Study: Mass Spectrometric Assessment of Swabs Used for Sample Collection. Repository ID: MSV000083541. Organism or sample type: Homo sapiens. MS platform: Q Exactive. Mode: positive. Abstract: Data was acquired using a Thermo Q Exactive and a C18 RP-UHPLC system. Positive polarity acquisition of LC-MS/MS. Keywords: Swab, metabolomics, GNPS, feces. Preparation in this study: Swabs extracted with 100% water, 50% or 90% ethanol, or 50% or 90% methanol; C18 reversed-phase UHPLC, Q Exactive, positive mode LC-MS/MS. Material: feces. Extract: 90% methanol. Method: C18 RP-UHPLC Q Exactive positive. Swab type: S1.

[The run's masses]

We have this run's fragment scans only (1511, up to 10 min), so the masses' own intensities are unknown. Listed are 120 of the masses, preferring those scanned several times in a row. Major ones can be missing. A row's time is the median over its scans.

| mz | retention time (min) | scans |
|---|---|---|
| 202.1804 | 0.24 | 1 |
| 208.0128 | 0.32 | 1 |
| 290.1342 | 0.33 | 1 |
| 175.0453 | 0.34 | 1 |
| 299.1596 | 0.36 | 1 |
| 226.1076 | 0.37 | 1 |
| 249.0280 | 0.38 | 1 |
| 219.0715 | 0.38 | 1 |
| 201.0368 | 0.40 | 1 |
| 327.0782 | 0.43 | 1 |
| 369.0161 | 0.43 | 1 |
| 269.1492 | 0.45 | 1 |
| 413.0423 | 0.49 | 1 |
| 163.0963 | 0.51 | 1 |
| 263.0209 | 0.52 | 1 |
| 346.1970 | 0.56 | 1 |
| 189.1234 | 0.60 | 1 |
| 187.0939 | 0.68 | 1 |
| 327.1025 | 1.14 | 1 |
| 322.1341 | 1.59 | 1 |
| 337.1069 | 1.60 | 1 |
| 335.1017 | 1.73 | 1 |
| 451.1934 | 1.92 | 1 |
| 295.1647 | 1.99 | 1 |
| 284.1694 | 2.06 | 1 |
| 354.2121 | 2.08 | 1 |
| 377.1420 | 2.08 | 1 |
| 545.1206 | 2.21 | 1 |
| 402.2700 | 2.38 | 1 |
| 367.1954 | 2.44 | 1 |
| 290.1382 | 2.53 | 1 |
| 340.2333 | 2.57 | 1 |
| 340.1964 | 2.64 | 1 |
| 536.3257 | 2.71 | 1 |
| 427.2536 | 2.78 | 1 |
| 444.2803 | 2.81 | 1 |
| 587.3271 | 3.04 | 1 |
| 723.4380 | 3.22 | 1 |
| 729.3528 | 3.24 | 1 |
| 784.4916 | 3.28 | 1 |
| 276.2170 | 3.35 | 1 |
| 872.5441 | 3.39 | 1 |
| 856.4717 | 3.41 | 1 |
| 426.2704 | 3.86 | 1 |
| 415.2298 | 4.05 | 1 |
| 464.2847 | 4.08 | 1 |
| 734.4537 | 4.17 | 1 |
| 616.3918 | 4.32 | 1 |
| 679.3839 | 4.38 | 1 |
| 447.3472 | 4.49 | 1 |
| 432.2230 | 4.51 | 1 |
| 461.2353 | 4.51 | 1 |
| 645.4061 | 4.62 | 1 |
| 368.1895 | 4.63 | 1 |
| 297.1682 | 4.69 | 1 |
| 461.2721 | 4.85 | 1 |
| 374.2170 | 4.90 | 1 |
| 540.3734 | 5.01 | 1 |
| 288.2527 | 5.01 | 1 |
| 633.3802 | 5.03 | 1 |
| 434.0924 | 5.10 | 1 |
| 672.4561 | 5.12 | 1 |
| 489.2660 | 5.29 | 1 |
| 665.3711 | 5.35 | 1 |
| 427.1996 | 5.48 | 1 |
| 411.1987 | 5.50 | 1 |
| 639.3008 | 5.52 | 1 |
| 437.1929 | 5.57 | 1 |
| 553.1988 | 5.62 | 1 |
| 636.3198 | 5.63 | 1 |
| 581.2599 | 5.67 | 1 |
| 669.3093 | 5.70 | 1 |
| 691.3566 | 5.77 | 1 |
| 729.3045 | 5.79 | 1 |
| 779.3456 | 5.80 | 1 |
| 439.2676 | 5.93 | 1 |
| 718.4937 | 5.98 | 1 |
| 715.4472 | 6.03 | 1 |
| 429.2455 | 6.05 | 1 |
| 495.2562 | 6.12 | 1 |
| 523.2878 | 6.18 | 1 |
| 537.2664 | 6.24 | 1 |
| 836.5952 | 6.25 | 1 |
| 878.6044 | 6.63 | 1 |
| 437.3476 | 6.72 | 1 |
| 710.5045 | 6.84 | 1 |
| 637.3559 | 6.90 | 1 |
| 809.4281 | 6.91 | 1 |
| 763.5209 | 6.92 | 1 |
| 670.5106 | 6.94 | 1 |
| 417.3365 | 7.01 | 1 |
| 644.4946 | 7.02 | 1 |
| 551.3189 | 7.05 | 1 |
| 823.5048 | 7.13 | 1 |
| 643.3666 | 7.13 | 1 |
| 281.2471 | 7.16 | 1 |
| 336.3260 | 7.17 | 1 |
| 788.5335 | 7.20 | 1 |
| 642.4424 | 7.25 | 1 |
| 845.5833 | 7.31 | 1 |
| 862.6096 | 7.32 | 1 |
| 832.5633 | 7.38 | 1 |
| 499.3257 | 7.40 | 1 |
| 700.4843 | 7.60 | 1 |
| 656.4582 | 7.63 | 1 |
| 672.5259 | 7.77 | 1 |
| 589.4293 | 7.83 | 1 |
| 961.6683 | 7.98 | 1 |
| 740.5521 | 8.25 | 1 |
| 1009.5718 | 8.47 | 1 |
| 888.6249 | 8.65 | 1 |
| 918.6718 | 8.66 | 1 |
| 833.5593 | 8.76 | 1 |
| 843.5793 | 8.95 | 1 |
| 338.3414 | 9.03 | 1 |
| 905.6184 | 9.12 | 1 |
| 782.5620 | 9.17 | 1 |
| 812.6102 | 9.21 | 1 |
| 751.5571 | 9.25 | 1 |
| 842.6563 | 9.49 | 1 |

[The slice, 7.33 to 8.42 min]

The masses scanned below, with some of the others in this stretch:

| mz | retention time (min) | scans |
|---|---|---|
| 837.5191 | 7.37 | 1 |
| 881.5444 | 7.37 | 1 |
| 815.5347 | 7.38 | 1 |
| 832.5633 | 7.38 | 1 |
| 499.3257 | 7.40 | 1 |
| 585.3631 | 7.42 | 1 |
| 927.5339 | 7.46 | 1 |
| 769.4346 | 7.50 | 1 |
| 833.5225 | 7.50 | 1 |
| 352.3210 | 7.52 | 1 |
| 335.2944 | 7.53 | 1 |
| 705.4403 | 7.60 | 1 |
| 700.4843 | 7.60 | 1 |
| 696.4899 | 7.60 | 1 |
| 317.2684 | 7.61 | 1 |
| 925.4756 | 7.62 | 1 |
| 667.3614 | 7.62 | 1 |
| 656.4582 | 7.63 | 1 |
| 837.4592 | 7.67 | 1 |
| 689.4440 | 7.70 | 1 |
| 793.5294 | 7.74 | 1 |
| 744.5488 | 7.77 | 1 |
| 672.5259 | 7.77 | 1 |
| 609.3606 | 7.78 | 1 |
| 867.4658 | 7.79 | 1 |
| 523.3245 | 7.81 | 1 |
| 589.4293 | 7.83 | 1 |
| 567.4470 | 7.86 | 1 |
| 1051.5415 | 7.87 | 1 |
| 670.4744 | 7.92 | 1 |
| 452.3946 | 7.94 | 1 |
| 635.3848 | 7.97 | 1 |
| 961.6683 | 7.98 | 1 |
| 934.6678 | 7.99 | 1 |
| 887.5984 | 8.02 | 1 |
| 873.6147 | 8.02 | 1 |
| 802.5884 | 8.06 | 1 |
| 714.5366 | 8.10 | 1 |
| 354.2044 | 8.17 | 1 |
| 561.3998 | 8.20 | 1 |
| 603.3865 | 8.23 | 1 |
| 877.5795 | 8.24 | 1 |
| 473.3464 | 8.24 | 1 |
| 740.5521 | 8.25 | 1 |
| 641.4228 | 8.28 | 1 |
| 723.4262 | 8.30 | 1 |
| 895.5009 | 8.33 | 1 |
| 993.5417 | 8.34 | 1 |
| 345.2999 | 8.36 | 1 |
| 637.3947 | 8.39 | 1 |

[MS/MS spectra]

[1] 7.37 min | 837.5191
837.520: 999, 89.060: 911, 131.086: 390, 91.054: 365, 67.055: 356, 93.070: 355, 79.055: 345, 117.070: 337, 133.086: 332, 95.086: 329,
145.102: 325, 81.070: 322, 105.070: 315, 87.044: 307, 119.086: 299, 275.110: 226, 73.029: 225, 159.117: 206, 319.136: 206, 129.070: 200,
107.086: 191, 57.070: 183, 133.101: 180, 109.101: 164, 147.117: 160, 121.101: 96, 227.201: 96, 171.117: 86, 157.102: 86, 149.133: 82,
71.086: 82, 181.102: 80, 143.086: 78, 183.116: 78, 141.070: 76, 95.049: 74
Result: C40H78NaO16+; most likely C40H78O16 as [M+Na]+. No structure assigned. This ion alone may not settle the call. Estimated probability 0.90.
Assigned peaks: m/z 837.520 C40H78NaO16+ precursor; m/z 319.136 C12H24NaO8+; m/z 275.110 C10H20NaO7+; m/z 227.201 C14H27O2+; m/z 183.116 C14H15+; m/z 181.102 C14H13+; m/z 171.117 C13H15+; m/z 159.117 C12H15+; m/z 157.102 C12H13+; m/z 149.133 C11H17+; m/z 147.117 C11H15+; m/z 145.102 C11H13+; m/z 143.086 C11H11+; m/z 141.070 C11H9+; m/z 131.086 C10H11+; m/z 129.070 C10H9+; m/z 121.101 C9H13+; m/z 119.086 C9H11+; m/z 117.070 C9H9+; m/z 109.101 C8H13+; m/z 107.086 C8H11+; m/z 105.070 C8H9+; m/z 95.086 C7H11+; m/z 95.049 C6H7O+; m/z 93.070 C7H9+; m/z 91.054 C7H7+; m/z 89.060 C4H9O2+; m/z 87.044 C4H7O2+; m/z 81.070 C6H9+; m/z 79.055 C6H7+; m/z 73.029 C3H5O2+; m/z 71.086 C5H11+; m/z 67.055 C5H7+; m/z 57.070 C4H9+

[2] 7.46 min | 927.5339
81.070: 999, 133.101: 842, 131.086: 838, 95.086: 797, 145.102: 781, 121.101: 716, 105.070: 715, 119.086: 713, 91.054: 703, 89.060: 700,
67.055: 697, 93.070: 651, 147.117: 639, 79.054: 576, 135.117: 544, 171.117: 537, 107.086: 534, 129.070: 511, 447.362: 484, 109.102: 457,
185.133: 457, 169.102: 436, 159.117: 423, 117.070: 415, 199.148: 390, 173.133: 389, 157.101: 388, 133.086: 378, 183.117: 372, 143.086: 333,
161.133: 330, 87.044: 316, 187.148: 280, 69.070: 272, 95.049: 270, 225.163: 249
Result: By mass alone: 173.133 C13H17+, 171.117 C13H15+, 169.102 C13H13+, 161.133 C12H17+, 159.117 C12H15+, 157.101 C12H13+, 147.117 C11H15+, 145.102 C11H13+, 143.086 C11H11+, 135.117 C10H15+, 131.086 C10H11+, 129.070 C10H9+, 121.101 C9H13+, 119.086 C9H11+, 117.070 C9H9+, 109.102 C8H13+, 107.086 C8H11+, 105.070 C8H9+, 95.086 C7H11+, 95.049 C6H7O+, 93.070 C7H9+, 91.054 C7H7+, 89.060 C4H9O2+, 87.044 C4H7O2+, 81.070 C6H9+, 79.054 C6H7+, 69.070 C5H9+, 67.055 C5H7+. Often a marker: 91.054 (benzyl or tropylium), 89.060 (polyethylene glycol unit); isomers are possible. No formula scored well. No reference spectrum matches.

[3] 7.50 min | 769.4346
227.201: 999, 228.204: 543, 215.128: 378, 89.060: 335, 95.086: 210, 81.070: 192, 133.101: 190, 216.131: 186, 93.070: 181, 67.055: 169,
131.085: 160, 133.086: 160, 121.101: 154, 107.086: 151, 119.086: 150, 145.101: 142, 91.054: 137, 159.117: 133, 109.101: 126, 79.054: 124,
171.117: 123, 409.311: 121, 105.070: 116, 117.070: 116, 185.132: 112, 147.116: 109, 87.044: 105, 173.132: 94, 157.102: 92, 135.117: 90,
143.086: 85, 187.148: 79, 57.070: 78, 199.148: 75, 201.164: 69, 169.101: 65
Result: Best ion formula, uncertain: C40H65O14+. Estimated probability 0.84.
Assigned peaks: m/z 409.311 C28H41O2+; m/z 227.201 C14H27O2+; m/z 215.128 C11H19O4+; m/z 201.164 C15H21+; m/z 199.148 C15H19+; m/z 187.148 C14H19+; m/z 185.132 C14H17+; m/z 173.132 C13H17+; m/z 171.117 C13H15+; m/z 169.101 C13H13+; m/z 159.117 C12H15+; m/z 157.102 C12H13+; m/z 147.116 C11H15+; m/z 145.101 C11H13+; m/z 143.086 C11H11+; m/z 135.117 C10H15+; m/z 131.085 C10H11+; m/z 121.101 C9H13+; m/z 119.086 C9H11+; m/z 117.070 C9H9+; m/z 109.101 C8H13+; m/z 107.086 C8H11+; m/z 105.070 C8H9+; m/z 95.086 C7H11+; m/z 93.070 C7H9+; m/z 91.054 C7H7+; m/z 89.060 C4H9O2+; m/z 87.044 C4H7O2+; m/z 81.070 C6H9+; m/z 79.054 C6H7+; m/z 67.055 C5H7+; m/z 57.070 C4H9+

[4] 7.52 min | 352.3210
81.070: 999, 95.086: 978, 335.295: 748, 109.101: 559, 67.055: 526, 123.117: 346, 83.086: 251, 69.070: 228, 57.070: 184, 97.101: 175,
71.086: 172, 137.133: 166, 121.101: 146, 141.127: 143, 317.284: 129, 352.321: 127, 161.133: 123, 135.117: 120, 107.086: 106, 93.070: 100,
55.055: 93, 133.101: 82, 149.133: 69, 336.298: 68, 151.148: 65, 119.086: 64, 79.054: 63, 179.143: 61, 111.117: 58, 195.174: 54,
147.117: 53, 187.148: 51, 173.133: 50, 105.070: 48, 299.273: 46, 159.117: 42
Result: A weak lead: FA 22:3, C22H38O2, [M+NH4]+. Estimated probability 0.54.
Assigned peaks: m/z 352.321 C22H42NO2+ precursor; m/z 335.295 C22H39O2+ (NH3 lost); m/z 317.284 C22H37O+ (H2O + NH3 lost); m/z 299.273 C22H35+ (2 H2O + NH3 lost); m/z 195.174 C13H23O+; m/z 187.148 C14H19+; m/z 179.143 C12H19O+; m/z 173.133 C13H17+; m/z 161.133 C12H17+; m/z 159.117 C12H15+; m/z 151.148 C11H19+; m/z 149.133 C11H17+; m/z 147.117 C11H15+; m/z 141.127 C9H17O+; m/z 137.133 C10H17+; m/z 135.117 C10H15+; m/z 123.117 C9H15+; m/z 121.101 C9H13+; m/z 119.086 C9H11+; m/z 111.117 C8H15+; m/z 109.101 C8H13+; m/z 107.086 C8H11+; m/z 105.070 C8H9+; m/z 97.101 C7H13+; m/z 95.086 C7H11+; m/z 93.070 C7H9+; m/z 83.086 C6H11+; m/z 81.070 C6H9+; m/z 79.054 C6H7+; m/z 71.086 C5H11+; m/z 69.070 C5H9+; m/z 67.055 C5H7+; m/z 57.070 C4H9+; m/z 55.055 C4H7+

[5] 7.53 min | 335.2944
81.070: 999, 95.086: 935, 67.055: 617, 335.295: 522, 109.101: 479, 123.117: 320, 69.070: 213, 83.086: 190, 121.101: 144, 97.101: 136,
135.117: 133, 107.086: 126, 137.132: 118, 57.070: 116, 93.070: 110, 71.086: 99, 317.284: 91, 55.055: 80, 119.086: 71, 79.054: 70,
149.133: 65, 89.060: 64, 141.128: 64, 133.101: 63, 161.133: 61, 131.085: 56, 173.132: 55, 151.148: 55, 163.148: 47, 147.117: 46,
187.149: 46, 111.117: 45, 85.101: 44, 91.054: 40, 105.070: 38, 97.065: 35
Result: Comes out with scan 4, and together they fit one molecule, C22H38O2, as [M+NH4]+ there and [M+H]+ here. The ion is then C22H39O2+.
Assigned peaks: m/z 335.295 C22H39O2+ precursor; m/z 317.284 C22H37O+ (H2O lost); m/z 173.132 C13H17+; m/z 163.148 C12H19+; m/z 161.133 C12H17+; m/z 151.148 C11H19+; m/z 149.133 C11H17+; m/z 147.117 C11H15+; m/z 141.128 C9H17O+; m/z 137.132 C10H17+; m/z 135.117 C10H15+; m/z 131.085 C10H11+; m/z 123.117 C9H15+; m/z 121.101 C9H13+; m/z 119.086 C9H11+; m/z 111.117 C8H15+; m/z 109.101 C8H13+; m/z 107.086 C8H11+; m/z 97.101 C7H13+; m/z 95.086 C7H11+; m/z 93.070 C7H9+; m/z 85.101 C6H13+; m/z 83.086 C6H11+; m/z 81.070 C6H9+; m/z 79.054 C6H7+; m/z 71.086 C5H11+; m/z 69.070 C5H9+; m/z 67.055 C5H7+; m/z 57.070 C4H9+; m/z 55.055 C4H7+

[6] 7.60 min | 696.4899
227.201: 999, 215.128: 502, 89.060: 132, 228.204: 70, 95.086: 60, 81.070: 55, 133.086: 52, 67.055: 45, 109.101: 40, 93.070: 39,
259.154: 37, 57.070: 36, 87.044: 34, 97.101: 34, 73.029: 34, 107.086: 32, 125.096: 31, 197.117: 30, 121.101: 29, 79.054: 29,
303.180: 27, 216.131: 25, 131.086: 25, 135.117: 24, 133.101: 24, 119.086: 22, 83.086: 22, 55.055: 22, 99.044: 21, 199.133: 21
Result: C35H70NO12+; most likely C35H66O12 as [M+NH4]+. No structure assigned. Estimated probability 0.93.
Assigned peaks: m/z 227.201 C14H27O2+; m/z 215.128 C11H19O4+; m/z 109.101 C8H13+; m/z 95.086 C7H11+; m/z 89.060 C4H9O2+; m/z 81.070 C6H9+; m/z 67.055 C5H7+
Ranked candidates for C35H66O12 [M+NH4]+: 0.14 CCCCCCCCCCCC(=O)OCCOCCOCCOCCOCCOCCOCCOC(=O)CCCCCCCC(=O)O (in silico); 0.04 C#CCOCCOCCOCCOCCOCCOCCOCCOCCOCCOCCOC(=O)CCCCCCCCCCC; 0.82 other

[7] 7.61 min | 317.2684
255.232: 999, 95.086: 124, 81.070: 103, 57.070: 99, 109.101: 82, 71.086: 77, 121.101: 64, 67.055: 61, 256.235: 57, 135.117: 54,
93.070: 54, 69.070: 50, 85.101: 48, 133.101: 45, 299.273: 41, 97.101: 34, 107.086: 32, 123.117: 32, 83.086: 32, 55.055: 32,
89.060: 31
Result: C18H37O4+; most likely C18H36O4 as [M+H]+. No structure assigned. Estimated probability 1.00.
Assigned peaks: m/z 255.232 C16H31O2+ (C2H6O2 lost); m/z 135.117 C10H15+; m/z 121.101 C9H13+; m/z 109.101 C8H13+; m/z 95.086 C7H11+; m/z 93.070 C7H9+; m/z 85.101 C6H13+; m/z 81.070 C6H9+; m/z 71.086 C5H11+; m/z 69.070 C5H9+; m/z 67.055 C5H7+; m/z 57.070 C4H9+
Ranked candidates for C18H36O4 [M+H]+: 0.26 2-(2-hydroxyethoxy)ethyl tetradecanoate, CCCCCCCCCCCCCC(=O)OCCOCCO; 0.74 other

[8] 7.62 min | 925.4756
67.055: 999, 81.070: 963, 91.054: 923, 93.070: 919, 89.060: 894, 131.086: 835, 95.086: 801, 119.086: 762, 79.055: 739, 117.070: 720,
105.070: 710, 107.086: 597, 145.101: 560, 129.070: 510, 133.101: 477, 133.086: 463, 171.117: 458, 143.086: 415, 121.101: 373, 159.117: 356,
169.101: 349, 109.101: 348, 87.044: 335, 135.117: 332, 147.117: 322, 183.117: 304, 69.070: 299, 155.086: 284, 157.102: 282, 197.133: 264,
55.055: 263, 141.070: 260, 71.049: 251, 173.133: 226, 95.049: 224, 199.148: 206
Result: By mass alone: 173.133 C13H17+, 171.117 C13H15+, 169.101 C13H13+, 159.117 C12H15+, 157.102 C12H13+, 155.086 C12H11+, 147.117 C11H15+, 145.101 C11H13+, 143.086 C11H11+, 141.070 C11H9+, 135.117 C10H15+, 131.086 C10H11+, 129.070 C10H9+, 121.101 C9H13+, 119.086 C9H11+, 117.070 C9H9+, 109.101 C8H13+, 107.086 C8H11+, 105.070 C8H9+, 95.086 C7H11+, 95.049 C6H7O+, 93.070 C7H9+, 91.054 C7H7+, 89.060 C4H9O2+, 87.044 C4H7O2+, 81.070 C6H9+, 79.055 C6H7+, 71.049 C4H7O+, 69.070 C5H9+, 67.055 C5H7+, 55.055 C4H7+. Often a marker: 91.054 (benzyl or tropylium), 89.060 (polyethylene glycol unit); isomers are possible. No formula scored well. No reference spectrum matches.

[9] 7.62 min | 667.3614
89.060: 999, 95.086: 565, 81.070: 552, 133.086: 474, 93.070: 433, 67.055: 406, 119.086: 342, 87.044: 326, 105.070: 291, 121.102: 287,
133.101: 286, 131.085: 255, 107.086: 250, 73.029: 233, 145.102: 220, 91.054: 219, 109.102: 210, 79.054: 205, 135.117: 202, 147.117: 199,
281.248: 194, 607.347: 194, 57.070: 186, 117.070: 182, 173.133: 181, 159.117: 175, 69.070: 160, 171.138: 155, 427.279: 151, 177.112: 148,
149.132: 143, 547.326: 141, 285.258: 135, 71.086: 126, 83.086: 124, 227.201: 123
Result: By mass alone: 173.133 C13H17+, 171.138 C10H19O2+, 159.117 C12H15+, 149.132 C11H17+, 147.117 C11H15+, 145.102 C11H13+, 135.117 C10H15+, 131.085 C10H11+, 121.102 C9H13+, 119.086 C9H11+, 117.070 C9H9+, 109.102 C8H13+, 107.086 C8H11+, 105.070 C8H9+, 95.086 C7H11+, 93.070 C7H9+, 91.054 C7H7+, 89.060 C4H9O2+, 87.044 C4H7O2+, 83.086 C6H11+, 81.070 C6H9+, 79.054 C6H7+, 73.029 C3H5O2+, 71.086 C5H11+, 69.070 C5H9+, 67.055 C5H7+, 57.070 C4H9+. Often a marker: 91.054 (benzyl or tropylium), 89.060 (polyethylene glycol unit); isomers are possible. No formula scored well. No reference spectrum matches.

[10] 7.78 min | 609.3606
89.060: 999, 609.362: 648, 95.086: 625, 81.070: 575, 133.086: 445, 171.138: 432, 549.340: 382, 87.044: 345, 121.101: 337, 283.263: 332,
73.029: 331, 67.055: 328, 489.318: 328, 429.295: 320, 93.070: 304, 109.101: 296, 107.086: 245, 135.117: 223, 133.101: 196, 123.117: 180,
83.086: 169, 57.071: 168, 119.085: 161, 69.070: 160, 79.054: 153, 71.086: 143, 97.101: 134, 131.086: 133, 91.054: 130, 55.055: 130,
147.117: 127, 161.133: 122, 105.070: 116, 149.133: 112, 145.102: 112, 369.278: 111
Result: Mass differences fit C2H4O2 to 549.340. By mass alone: 171.138 C10H19O2+, 161.133 C12H17+, 149.133 C11H17+, 147.117 C11H15+, 145.102 C11H13+, 135.117 C10H15+, 131.086 C10H11+, 123.117 C9H15+, 121.101 C9H13+, 119.085 C9H11+, 109.101 C8H13+, 107.086 C8H11+, 105.070 C8H9+, 97.101 C7H13+, 95.086 C7H11+, 93.070 C7H9+, 91.054 C7H7+, 89.060 C4H9O2+, 87.044 C4H7O2+, 83.086 C6H11+, 81.070 C6H9+, 79.054 C6H7+, 73.029 C3H5O2+, 71.086 C5H11+, 69.070 C5H9+, 67.055 C5H7+, 57.071 C4H9+, 55.055 C4H7+. Often a marker: 89.060 (polyethylene glycol unit); isomers are possible. Candidate ion formulas, none certain: C31H54NaO10+ 0.11. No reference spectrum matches. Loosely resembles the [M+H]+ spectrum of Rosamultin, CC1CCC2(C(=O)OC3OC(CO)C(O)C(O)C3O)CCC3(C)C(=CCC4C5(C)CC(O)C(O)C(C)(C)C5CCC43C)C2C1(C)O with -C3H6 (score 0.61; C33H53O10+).

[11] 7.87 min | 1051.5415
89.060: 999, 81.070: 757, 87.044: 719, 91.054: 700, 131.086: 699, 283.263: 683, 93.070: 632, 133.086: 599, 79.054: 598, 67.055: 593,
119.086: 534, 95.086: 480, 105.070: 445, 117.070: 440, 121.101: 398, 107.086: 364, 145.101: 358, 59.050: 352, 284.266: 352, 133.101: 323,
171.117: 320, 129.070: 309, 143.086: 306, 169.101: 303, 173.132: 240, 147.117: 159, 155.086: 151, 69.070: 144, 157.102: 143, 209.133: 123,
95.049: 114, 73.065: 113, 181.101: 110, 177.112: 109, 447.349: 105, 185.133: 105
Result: By mass alone: 171.117 C13H15+, 169.101 C13H13+, 157.102 C12H13+, 155.086 C12H11+, 147.117 C11H15+, 145.101 C11H13+, 143.086 C11H11+, 131.086 C10H11+, 129.070 C10H9+, 121.101 C9H13+, 119.086 C9H11+, 117.070 C9H9+, 107.086 C8H11+, 105.070 C8H9+, 95.086 C7H11+, 95.049 C6H7O+, 93.070 C7H9+, 91.054 C7H7+, 89.060 C4H9O2+, 87.044 C4H7O2+, 81.070 C6H9+, 79.054 C6H7+, 73.065 C4H9O+, 69.070 C5H9+, 67.055 C5H7+, 59.050 C3H7O+. Often a marker: 91.054 (benzyl or tropylium), 89.060 (polyethylene glycol unit); isomers are possible. No formula scored well. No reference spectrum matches.

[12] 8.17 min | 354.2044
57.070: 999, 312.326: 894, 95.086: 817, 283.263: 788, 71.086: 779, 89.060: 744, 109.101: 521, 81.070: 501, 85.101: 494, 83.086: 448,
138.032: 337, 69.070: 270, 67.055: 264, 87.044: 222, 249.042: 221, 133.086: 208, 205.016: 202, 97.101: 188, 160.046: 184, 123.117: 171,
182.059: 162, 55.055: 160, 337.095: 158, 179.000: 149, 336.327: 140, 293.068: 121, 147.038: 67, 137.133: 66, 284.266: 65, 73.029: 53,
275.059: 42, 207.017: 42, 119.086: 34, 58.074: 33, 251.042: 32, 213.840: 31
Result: By mass alone: 137.133 C10H17+, 123.117 C9H15+, 109.101 C8H13+, 97.101 C7H13+, 95.086 C7H11+, 89.060 C4H9O2+, 87.044 C4H7O2+, 85.101 C6H13+, 83.086 C6H11+, 81.070 C6H9+, 73.029 C3H5O2+, 71.086 C5H11+, 69.070 C5H9+, 67.055 C5H7+, 57.070 C4H9+, 55.055 C4H7+. Often a marker: 89.060 (polyethylene glycol unit); isomers are possible. No formula scored well. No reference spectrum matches.

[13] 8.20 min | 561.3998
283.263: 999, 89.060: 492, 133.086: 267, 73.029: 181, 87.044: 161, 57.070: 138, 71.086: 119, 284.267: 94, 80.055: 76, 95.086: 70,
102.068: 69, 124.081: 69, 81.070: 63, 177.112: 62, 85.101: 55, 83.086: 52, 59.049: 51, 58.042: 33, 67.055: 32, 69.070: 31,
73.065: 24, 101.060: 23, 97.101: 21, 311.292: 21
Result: Candidate ion formulas, none certain: C30H57O9+ 0.67. Top candidate: [M+H]+ of C30H56O9. Under C30H57O9+: assigned product ions: 283.263 C18H35O2+, 177.112 C8H17O4+, 95.086 C7H11+, 89.060 C4H9O2+, 87.044 C4H7O2+, 85.101 C6H13+, 83.086 C6H11+, 81.070 C6H9+, 73.029 C3H5O2+, 71.086 C5H11+, 59.049 C3H7O+, 57.070 C4H9+. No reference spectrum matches.

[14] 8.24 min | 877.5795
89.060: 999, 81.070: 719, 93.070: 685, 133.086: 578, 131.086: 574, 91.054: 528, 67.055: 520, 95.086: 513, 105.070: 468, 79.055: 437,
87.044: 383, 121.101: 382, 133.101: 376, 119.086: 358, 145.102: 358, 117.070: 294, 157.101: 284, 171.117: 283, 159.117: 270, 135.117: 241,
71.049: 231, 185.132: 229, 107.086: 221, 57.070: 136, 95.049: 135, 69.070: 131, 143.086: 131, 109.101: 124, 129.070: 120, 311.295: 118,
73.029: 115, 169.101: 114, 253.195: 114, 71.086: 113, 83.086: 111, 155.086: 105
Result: By mass alone: 171.117 C13H15+, 169.101 C13H13+, 159.117 C12H15+, 157.101 C12H13+, 155.086 C12H11+, 145.102 C11H13+, 143.086 C11H11+, 135.117 C10H15+, 131.086 C10H11+, 129.070 C10H9+, 121.101 C9H13+, 119.086 C9H11+, 117.070 C9H9+, 109.101 C8H13+, 107.086 C8H11+, 105.070 C8H9+, 95.086 C7H11+, 95.049 C6H7O+, 93.070 C7H9+, 91.054 C7H7+, 89.060 C4H9O2+, 87.044 C4H7O2+, 83.086 C6H11+, 81.070 C6H9+, 79.055 C6H7+, 73.029 C3H5O2+, 71.086 C5H11+, 71.049 C4H7O+, 69.070 C5H9+, 67.055 C5H7+, 57.070 C4H9+. Often a marker: 91.054 (benzyl or tropylium), 89.060 (polyethylene glycol unit); isomers are possible. No formula scored well. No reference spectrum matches.

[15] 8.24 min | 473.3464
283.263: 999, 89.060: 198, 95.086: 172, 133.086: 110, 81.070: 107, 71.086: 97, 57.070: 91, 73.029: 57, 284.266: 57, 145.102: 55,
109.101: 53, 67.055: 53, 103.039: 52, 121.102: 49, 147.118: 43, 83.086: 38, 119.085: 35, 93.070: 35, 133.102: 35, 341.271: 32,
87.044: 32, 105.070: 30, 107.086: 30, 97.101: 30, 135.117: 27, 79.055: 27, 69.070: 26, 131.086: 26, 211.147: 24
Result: Candidate ion formulas, none certain: C26H49O7+ 0.79. Top candidate: [M+H]+ of C26H48O7. Under C26H49O7+: fragment formulas: 283.263 C18H35O2+, 147.118 C11H15+, 145.102 C11H13+, 121.102 C9H13+, 109.101 C8H13+, 103.039 C4H7O3+, 95.086 C7H11+, 81.070 C6H9+, 73.029 C3H5O2+, 71.086 C5H11+, 67.055 C5H7+, 57.070 C4H9+. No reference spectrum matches.

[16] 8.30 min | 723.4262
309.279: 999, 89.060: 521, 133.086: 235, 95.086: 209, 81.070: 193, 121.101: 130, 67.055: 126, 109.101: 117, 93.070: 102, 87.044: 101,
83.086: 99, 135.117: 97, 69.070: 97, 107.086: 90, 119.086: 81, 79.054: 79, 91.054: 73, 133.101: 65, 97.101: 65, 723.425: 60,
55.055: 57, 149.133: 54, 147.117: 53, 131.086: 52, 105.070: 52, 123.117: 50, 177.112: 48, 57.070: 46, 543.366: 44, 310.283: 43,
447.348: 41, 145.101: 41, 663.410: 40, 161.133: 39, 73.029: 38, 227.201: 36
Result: By mass alone: 149.133 C11H17+, 147.117 C11H15+, 135.117 C10H15+, 131.086 C10H11+, 121.101 C9H13+, 119.086 C9H11+, 109.101 C8H13+, 107.086 C8H11+, 105.070 C8H9+, 97.101 C7H13+, 95.086 C7H11+, 93.070 C7H9+, 91.054 C7H7+, 89.060 C4H9O2+, 87.044 C4H7O2+, 83.086 C6H11+, 81.070 C6H9+, 79.054 C6H7+, 69.070 C5H9+, 67.055 C5H7+, 55.055 C4H7+. Often a marker: 89.060 (polyethylene glycol unit); isomers are possible. No formula scored well. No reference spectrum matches.

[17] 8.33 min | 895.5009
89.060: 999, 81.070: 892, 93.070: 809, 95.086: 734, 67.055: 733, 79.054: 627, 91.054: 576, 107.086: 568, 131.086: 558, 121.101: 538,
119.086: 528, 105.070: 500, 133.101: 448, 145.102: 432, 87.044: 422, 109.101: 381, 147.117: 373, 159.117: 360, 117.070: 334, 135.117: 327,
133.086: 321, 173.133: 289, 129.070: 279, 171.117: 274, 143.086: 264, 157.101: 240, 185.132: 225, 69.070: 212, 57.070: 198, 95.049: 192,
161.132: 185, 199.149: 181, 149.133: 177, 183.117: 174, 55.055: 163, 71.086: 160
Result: By mass alone: 173.133 C13H17+, 171.117 C13H15+, 161.132 C12H17+, 159.117 C12H15+, 157.101 C12H13+, 149.133 C11H17+, 147.117 C11H15+, 145.102 C11H13+, 143.086 C11H11+, 135.117 C10H15+, 131.086 C10H11+, 129.070 C10H9+, 121.101 C9H13+, 119.086 C9H11+, 117.070 C9H9+, 109.101 C8H13+, 107.086 C8H11+, 105.070 C8H9+, 95.086 C7H11+, 95.049 C6H7O+, 93.070 C7H9+, 91.054 C7H7+, 89.060 C4H9O2+, 87.044 C4H7O2+, 81.070 C6H9+, 79.054 C6H7+, 71.086 C5H11+, 69.070 C5H9+, 67.055 C5H7+, 57.070 C4H9+, 55.055 C4H7+. Often a marker: 91.054 (benzyl or tropylium), 89.060 (polyethylene glycol unit); isomers are possible. No formula scored well. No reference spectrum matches. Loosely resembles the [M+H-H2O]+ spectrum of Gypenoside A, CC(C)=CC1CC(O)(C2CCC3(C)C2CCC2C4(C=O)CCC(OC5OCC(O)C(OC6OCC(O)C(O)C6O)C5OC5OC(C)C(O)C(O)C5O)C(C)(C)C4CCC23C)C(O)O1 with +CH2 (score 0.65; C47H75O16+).

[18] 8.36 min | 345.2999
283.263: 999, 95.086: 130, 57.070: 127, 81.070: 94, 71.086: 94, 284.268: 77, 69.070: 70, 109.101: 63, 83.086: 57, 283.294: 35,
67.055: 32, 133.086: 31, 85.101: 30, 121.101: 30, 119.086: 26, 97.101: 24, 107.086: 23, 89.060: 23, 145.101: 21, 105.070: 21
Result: [M+H]+ of C20H40O4; a weak lead is 2-(2-hydroxyethoxy)ethyl hexadecanoate, CCCCCCCCCCCCCCCC(=O)OCCOCCO or something close to it. Estimated probability 0.67.
Assigned peaks: m/z 283.263 C18H35O2+ (C2H6O2 lost); m/z 109.101 C8H13+; m/z 95.086 C7H11+; m/z 83.086 C6H11+; m/z 81.070 C6H9+; m/z 71.086 C5H11+; m/z 69.070 C5H9+; m/z 57.070 C4H9+

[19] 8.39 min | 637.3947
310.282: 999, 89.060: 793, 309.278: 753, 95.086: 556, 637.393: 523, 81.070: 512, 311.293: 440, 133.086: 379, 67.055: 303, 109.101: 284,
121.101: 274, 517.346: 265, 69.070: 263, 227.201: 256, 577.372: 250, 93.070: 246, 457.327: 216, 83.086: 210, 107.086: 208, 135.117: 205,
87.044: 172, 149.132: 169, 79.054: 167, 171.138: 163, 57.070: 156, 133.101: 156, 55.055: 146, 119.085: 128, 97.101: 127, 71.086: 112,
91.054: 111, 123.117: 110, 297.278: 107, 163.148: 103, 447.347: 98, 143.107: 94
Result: By mass alone: 163.148 C12H19+, 149.132 C11H17+, 143.107 C8H15O2+, 135.117 C10H15+, 123.117 C9H15+, 121.101 C9H13+, 119.085 C9H11+, 109.101 C8H13+, 107.086 C8H11+, 97.101 C7H13+, 95.086 C7H11+, 93.070 C7H9+, 91.054 C7H7+, 89.060 C4H9O2+, 87.044 C4H7O2+, 83.086 C6H11+, 81.070 C6H9+, 79.054 C6H7+, 71.086 C5H11+, 69.070 C5H9+, 67.055 C5H7+, 57.070 C4H9+, 55.055 C4H7+. Often a marker: 89.060 (polyethylene glycol unit); isomers are possible. No formula scored well. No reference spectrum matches.

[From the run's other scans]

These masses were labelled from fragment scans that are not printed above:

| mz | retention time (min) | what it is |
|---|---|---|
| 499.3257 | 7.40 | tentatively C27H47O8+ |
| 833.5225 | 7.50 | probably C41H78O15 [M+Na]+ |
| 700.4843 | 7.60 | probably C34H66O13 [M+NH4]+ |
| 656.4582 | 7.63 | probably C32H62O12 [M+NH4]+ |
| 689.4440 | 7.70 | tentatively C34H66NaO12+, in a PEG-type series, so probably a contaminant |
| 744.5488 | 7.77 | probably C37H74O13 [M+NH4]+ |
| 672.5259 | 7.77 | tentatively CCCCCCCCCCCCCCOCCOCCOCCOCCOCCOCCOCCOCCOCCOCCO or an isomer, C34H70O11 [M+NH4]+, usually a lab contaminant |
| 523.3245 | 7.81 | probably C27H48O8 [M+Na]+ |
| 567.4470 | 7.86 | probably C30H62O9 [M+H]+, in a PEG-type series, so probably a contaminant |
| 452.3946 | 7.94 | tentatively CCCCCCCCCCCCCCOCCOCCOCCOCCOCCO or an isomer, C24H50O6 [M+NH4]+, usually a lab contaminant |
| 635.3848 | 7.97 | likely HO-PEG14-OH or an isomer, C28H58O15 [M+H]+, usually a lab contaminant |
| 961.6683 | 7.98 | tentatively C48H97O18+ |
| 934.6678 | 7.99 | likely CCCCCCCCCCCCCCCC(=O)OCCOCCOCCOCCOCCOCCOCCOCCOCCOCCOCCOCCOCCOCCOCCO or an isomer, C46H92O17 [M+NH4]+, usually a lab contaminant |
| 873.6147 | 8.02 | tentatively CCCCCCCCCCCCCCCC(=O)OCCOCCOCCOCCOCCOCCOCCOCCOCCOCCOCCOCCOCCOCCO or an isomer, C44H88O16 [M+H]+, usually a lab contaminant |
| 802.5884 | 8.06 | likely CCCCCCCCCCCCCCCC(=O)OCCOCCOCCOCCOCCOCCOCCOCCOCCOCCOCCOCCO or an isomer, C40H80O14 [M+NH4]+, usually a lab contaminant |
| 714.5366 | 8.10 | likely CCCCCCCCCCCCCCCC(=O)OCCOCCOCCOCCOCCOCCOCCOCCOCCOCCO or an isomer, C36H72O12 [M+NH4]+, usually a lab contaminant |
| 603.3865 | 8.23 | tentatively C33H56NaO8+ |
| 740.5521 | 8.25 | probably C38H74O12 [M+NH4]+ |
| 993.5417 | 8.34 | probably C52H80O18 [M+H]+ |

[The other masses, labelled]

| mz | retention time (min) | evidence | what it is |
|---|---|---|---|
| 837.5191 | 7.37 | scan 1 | probably C40H78O16 [M+Na]+ |
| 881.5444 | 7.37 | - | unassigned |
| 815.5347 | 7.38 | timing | probably [M+H]+ of the molecule that gives 837.5191 (C40H78O16) |
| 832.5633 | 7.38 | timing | probably [M+NH4]+ of the molecule that gives 837.5191 (C40H78O16) |
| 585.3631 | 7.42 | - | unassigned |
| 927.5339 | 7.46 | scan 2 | unassigned |
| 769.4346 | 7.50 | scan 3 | tentatively C40H65O14+ |
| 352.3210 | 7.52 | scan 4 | tentatively FA 22:3, C22H38O2 [M+NH4]+ |
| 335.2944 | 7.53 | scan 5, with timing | probably [M+H]+ of the molecule that gives 352.3210 (tentatively FA 22:3) |
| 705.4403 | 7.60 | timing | probably [M+Na]+ of the molecule that gives 700.4843 (C34H66O13) |
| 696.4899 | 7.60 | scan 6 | probably C35H66O12 [M+NH4]+ |
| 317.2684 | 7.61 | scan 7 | probably C18H36O4 [M+H]+ |
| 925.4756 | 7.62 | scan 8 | unassigned |
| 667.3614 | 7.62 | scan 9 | unassigned |
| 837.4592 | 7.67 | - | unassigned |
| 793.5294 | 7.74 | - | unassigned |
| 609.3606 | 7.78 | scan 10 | unassigned |
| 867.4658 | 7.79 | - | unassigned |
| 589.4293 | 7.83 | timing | probably [M+Na]+ of the molecule that gives 567.4470 (C30H62O9), in a PEG-type series, so probably a contaminant |
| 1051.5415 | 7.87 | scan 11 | unassigned |
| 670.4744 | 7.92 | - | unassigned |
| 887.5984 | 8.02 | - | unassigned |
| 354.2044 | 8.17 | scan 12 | unassigned |
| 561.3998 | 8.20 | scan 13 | unassigned |
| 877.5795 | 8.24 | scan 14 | unassigned |
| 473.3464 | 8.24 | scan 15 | unassigned |
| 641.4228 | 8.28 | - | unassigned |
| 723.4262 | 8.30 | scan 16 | unassigned |
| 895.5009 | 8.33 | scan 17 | unassigned |
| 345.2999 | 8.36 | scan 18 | tentatively 2-(2-hydroxyethoxy)ethyl hexadecanoate or an isomer, C20H40O4 [M+H]+, usually a lab contaminant |
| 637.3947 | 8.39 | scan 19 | unassigned |

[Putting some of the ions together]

- At 7.37 min, 3 masses probably come from one molecule, C40H78O16: 837.5191 [M+Na]+, 815.5347 [M+H]+ and 832.5633 [M+NH4]+.
- At 7.52 min, 2 masses probably come from one molecule, tentatively FA 22:3 (C22H38O2): 352.3210 [M+NH4]+ and 335.2944 [M+H]+.
- At 7.60 min, 2 masses probably come from one molecule, C34H66O13: 700.4843 [M+NH4]+ and 705.4403 [M+Na]+.
- At 7.86 min, 2 masses probably come from one molecule, C30H62O9, in a PEG-type series, so probably a contaminant: 567.4470 [M+H]+ and 589.4293 [M+Na]+.